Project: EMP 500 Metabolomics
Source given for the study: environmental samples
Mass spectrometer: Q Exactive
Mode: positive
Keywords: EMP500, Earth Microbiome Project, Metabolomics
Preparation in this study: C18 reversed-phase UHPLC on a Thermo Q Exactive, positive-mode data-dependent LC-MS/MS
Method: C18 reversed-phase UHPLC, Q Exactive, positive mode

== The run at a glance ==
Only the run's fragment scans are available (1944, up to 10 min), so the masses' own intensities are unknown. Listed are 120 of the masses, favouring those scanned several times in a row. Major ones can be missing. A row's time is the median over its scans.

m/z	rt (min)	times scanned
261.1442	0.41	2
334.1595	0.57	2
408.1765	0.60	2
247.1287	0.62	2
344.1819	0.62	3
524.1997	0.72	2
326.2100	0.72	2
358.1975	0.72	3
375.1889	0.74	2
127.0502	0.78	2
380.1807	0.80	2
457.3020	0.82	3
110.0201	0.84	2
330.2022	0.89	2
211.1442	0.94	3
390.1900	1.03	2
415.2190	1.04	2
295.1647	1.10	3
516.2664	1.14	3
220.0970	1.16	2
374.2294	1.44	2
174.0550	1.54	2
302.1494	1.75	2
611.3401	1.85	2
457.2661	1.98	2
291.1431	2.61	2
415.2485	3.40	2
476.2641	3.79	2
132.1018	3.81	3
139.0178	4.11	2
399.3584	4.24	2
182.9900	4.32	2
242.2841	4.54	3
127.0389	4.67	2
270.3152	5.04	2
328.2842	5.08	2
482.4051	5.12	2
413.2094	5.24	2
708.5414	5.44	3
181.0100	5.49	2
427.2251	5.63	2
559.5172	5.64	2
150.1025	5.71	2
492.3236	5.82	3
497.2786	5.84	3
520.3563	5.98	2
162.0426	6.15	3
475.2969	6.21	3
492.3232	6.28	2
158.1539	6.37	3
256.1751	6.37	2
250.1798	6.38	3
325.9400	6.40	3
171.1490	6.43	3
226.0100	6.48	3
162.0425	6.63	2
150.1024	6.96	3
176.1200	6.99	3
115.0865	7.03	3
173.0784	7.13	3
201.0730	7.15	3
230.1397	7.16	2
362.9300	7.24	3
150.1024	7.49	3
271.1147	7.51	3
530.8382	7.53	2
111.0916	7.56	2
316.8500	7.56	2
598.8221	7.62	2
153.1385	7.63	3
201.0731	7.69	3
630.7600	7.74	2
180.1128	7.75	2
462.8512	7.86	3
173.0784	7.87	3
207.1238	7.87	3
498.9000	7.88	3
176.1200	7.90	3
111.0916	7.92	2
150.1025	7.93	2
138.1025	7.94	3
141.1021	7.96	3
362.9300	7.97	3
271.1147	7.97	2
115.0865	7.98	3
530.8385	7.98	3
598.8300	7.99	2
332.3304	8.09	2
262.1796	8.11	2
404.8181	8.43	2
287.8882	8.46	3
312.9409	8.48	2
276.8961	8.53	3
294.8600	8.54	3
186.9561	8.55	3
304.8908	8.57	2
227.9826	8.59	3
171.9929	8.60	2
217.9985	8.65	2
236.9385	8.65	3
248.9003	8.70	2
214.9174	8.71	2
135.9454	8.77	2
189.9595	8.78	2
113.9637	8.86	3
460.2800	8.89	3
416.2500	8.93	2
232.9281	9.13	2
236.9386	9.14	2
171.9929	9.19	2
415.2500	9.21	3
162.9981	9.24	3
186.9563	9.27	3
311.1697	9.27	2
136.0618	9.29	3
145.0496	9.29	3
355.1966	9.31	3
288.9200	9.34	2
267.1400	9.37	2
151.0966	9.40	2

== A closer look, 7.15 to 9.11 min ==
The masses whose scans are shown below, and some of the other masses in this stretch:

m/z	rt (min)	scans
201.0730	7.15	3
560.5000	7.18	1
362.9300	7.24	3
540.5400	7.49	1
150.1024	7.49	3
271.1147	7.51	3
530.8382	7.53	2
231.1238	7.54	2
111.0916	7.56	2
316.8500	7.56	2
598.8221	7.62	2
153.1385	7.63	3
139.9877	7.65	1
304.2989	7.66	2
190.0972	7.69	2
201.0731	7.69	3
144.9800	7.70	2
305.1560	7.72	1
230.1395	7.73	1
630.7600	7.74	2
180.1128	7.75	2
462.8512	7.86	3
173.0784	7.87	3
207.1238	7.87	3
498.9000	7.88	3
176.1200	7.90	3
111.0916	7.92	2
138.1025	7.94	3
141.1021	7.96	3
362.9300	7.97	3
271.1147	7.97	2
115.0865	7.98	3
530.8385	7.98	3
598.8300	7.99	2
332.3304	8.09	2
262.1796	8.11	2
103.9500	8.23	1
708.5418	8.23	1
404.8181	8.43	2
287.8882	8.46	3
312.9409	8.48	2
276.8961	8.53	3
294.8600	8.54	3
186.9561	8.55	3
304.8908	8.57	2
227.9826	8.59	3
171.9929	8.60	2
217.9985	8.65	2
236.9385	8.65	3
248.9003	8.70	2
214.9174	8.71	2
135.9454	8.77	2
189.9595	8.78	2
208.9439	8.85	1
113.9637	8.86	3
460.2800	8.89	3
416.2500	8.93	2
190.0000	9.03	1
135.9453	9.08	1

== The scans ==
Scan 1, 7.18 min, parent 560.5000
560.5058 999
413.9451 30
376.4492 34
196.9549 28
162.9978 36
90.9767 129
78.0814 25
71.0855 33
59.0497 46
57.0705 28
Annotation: Small ions: 71.0855 C5H11+, 59.0497 C3H7O+, 57.0705 C4H9+.

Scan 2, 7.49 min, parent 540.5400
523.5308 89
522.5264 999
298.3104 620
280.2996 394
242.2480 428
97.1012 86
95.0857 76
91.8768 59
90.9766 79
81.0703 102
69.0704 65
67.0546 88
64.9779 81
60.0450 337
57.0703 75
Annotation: Small ions: 97.1012 C7H13+, 95.0857 C7H11+, 81.0703 C6H9+, 69.0704 C5H9+, 67.0546 C5H7+, 60.0450 C2H6NO+, 57.0703 C4H9+.

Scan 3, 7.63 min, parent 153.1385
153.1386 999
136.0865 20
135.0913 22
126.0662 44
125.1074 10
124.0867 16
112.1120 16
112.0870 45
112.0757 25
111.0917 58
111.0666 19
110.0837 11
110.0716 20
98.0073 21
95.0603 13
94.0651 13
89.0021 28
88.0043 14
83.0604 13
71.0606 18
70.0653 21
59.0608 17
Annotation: Ion formula probably C9H17N2+.

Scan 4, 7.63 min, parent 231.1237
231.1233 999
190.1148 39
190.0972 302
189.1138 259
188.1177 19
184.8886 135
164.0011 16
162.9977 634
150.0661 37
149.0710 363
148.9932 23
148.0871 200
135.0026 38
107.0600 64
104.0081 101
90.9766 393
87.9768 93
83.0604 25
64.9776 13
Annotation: Composition C12H15N4O+; not identified further. This scan alone may not settle the call.

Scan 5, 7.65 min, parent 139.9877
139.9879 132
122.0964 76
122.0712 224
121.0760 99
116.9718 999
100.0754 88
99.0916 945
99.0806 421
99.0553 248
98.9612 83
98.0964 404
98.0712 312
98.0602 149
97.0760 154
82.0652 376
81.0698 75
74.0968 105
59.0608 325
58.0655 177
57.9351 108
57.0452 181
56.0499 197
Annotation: No annotation.

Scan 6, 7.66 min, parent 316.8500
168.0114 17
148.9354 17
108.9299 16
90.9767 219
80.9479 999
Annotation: Reads as inorganic or metal-containing ion.

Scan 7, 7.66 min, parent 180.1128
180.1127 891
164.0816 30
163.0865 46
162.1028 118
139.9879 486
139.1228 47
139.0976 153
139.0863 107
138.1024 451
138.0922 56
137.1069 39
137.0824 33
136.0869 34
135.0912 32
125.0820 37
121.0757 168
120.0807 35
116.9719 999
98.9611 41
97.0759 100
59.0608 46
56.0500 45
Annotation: Ion C9H14N3O+, likely [M+H]+ of C9H13N3O; structure open.

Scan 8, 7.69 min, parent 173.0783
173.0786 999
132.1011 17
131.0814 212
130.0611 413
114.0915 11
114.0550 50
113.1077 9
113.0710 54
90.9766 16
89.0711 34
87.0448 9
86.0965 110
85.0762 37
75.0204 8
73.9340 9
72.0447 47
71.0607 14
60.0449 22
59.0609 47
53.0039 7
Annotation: Small ions: 131.0814 C5H11N2O2+, 114.0550 C5H8NO2+, 113.0710 C5H9N2O+.

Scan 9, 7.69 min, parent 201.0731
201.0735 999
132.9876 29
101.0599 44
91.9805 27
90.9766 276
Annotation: Ion formula probably C7H14NaO5+. This scan alone may not settle the call.

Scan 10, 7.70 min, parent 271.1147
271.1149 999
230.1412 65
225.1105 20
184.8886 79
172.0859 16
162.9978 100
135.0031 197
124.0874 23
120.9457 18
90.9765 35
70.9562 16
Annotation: Reads as inorganic or metal-containing ion. This scan alone may not settle the call.

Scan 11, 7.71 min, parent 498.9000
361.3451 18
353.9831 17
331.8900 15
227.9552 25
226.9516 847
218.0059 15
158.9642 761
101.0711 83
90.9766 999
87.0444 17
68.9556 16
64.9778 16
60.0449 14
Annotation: Reads as salt cluster ion.

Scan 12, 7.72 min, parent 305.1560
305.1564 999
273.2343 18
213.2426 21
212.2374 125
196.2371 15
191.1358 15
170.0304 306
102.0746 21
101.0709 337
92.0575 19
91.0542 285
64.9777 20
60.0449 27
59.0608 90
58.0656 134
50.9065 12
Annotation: Composition C12H26NaO7+; not identified further. This ion alone may not settle the call.

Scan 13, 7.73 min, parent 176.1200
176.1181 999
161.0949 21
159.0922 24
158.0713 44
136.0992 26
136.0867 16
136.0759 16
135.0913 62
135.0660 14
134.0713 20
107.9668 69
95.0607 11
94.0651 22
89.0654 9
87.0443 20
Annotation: Ion formula probably C10H14N3+.
Annotated peaks:
m/z 176.1181 C10H14N3+ (precursor)
m/z 161.0949 C9H11N3+•
m/z 159.0922 C10H11N2+
m/z 136.0992 C8H12N2+•
m/z 136.0867 C7H10N3+
m/z 135.0913 C8H11N2+
m/z 134.0713 C7H8N3+
m/z 95.0607 C5H7N2+
m/z 94.0651 C6H8N+

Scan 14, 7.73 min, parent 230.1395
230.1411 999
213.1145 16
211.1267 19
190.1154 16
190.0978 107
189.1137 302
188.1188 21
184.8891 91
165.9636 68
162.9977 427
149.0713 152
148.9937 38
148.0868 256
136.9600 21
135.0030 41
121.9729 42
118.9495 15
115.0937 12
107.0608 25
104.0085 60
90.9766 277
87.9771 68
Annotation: Ion formula probably C12H16N5+. This scan alone may not settle the call.

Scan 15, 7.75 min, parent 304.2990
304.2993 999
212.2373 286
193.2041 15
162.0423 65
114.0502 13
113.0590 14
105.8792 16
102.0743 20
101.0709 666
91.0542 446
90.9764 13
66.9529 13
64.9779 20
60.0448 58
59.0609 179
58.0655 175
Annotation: Composition C21H38N+; not identified further.
Annotated peaks:
m/z 304.2993 C21H38N+ (precursor)
m/z 212.2373 C14H30N+
m/z 91.0542 C7H7+
m/z 58.0655 C3H8N+

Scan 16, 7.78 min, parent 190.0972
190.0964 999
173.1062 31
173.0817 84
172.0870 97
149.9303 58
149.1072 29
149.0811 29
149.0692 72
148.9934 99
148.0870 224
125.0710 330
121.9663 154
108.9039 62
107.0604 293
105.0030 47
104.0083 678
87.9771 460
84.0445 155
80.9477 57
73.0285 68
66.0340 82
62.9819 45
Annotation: Ion formula probably C10H12N3O+.

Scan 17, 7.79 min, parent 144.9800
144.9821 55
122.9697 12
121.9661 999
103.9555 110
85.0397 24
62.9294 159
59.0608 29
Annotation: Reads as inorganic or metal-containing ion. This scan alone may not settle the call.

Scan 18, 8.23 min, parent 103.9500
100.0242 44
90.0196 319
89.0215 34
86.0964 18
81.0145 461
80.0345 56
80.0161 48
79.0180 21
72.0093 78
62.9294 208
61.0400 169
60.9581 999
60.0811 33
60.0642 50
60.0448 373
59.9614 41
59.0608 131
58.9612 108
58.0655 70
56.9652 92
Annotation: No annotation.

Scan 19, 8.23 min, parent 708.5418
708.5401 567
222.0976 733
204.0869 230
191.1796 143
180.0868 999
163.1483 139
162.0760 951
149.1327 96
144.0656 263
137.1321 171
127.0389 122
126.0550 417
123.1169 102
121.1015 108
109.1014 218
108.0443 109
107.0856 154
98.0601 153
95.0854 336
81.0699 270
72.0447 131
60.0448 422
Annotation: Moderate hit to Bacteriohopanetetrol carbapseudopentose ether, CC(CCC(O)C(O)C(O)COC1C(N)C(O)C(O)C1(O)CO)C1CCC2(C)C1CCC1(C)C2CCC2C3(C)CCCC(C)(C)C3CCC21C; C41H73NO8 as [M+H]+. The formula is firmer than the structure.
Annotated peaks:
m/z 708.5401 C41H74NO8+ (precursor)
m/z 222.0976 C8H16NO6+
m/z 204.0869 C8H14NO5+
m/z 191.1796 C14H23+
m/z 180.0868 C6H14NO5+
m/z 163.1483 C12H19+
m/z 162.0760 C6H12NO4+
m/z 149.1327 C11H17+
m/z 144.0656 C6H10NO3+
m/z 137.1321 C10H17+
m/z 126.0550 C6H8NO2+
m/z 123.1169 C9H15+
m/z 109.1014 C8H13+
m/z 95.0854 C7H11+
m/z 81.0699 C6H9+

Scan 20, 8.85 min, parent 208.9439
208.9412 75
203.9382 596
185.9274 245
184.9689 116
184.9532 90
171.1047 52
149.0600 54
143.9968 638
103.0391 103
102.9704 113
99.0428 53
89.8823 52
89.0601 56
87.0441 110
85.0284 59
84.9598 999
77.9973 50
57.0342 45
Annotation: Reads as inorganic or metal-containing ion.

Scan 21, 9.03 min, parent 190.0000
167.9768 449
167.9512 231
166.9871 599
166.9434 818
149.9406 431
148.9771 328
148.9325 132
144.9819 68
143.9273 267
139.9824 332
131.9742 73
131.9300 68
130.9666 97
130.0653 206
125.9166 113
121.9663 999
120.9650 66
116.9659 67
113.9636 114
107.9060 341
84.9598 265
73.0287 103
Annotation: Reads as inorganic or metal-containing ion.

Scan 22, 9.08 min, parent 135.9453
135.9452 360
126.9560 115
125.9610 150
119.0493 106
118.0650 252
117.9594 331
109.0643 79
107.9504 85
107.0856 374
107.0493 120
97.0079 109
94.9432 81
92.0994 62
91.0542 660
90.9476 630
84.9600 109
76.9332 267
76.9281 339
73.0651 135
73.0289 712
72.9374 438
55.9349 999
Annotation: Reads as inorganic or metal-containing ion.

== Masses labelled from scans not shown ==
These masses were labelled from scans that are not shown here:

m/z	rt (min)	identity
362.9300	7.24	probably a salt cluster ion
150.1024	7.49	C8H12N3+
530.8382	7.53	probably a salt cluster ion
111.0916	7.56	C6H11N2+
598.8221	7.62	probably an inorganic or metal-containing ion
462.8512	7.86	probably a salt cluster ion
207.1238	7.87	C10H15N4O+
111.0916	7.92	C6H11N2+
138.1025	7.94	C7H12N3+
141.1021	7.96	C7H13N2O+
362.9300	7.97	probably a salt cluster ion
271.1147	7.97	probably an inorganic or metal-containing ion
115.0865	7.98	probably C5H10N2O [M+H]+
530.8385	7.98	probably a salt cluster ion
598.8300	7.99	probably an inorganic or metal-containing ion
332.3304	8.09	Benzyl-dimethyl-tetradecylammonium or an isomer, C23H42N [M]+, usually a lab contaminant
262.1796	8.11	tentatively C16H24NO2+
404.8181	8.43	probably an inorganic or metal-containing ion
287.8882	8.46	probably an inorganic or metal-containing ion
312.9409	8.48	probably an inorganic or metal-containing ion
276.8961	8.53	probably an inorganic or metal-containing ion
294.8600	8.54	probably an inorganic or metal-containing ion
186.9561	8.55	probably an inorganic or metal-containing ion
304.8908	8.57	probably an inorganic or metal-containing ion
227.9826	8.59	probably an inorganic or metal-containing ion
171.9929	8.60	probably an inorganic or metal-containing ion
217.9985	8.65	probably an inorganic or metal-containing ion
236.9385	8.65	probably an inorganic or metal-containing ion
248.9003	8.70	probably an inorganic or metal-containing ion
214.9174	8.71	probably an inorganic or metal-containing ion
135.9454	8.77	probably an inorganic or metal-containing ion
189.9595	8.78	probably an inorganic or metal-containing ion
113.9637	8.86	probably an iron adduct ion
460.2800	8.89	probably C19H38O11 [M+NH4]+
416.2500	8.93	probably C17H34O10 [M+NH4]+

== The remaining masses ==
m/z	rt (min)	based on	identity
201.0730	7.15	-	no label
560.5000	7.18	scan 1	no label
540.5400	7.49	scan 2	no label
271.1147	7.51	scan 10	probably an inorganic or metal-containing ion
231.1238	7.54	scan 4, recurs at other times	probably C12H15N4O+ (perhaps background, or a peak's tail)
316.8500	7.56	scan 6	probably an inorganic or metal-containing ion
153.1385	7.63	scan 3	tentatively C9H17N2+
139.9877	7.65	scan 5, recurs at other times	no label (perhaps background, or a peak's tail)
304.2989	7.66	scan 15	C21H38N+
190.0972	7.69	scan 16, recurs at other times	tentatively C10H12N3O+ (perhaps background, or a peak's tail)
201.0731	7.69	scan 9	tentatively C7H14NaO5+
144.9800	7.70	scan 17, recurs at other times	probably an inorganic or metal-containing ion (perhaps background, or a peak's tail)
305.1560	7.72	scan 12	probably C12H26NaO7+
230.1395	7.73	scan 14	tentatively C12H16N5+
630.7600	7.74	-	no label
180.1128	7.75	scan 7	probably C9H13N3O [M+H]+
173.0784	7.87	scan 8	no label
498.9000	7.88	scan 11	probably a salt cluster ion
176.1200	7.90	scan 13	tentatively C10H14N3+
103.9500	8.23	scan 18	no label
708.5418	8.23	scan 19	tentatively Bacteriohopanetetrol carbapseudopentose ether or an isomer, C41H73NO8 [M+H]+
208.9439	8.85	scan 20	probably an inorganic or metal-containing ion
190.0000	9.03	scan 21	probably an inorganic or metal-containing ion
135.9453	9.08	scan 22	probably an inorganic or metal-containing ion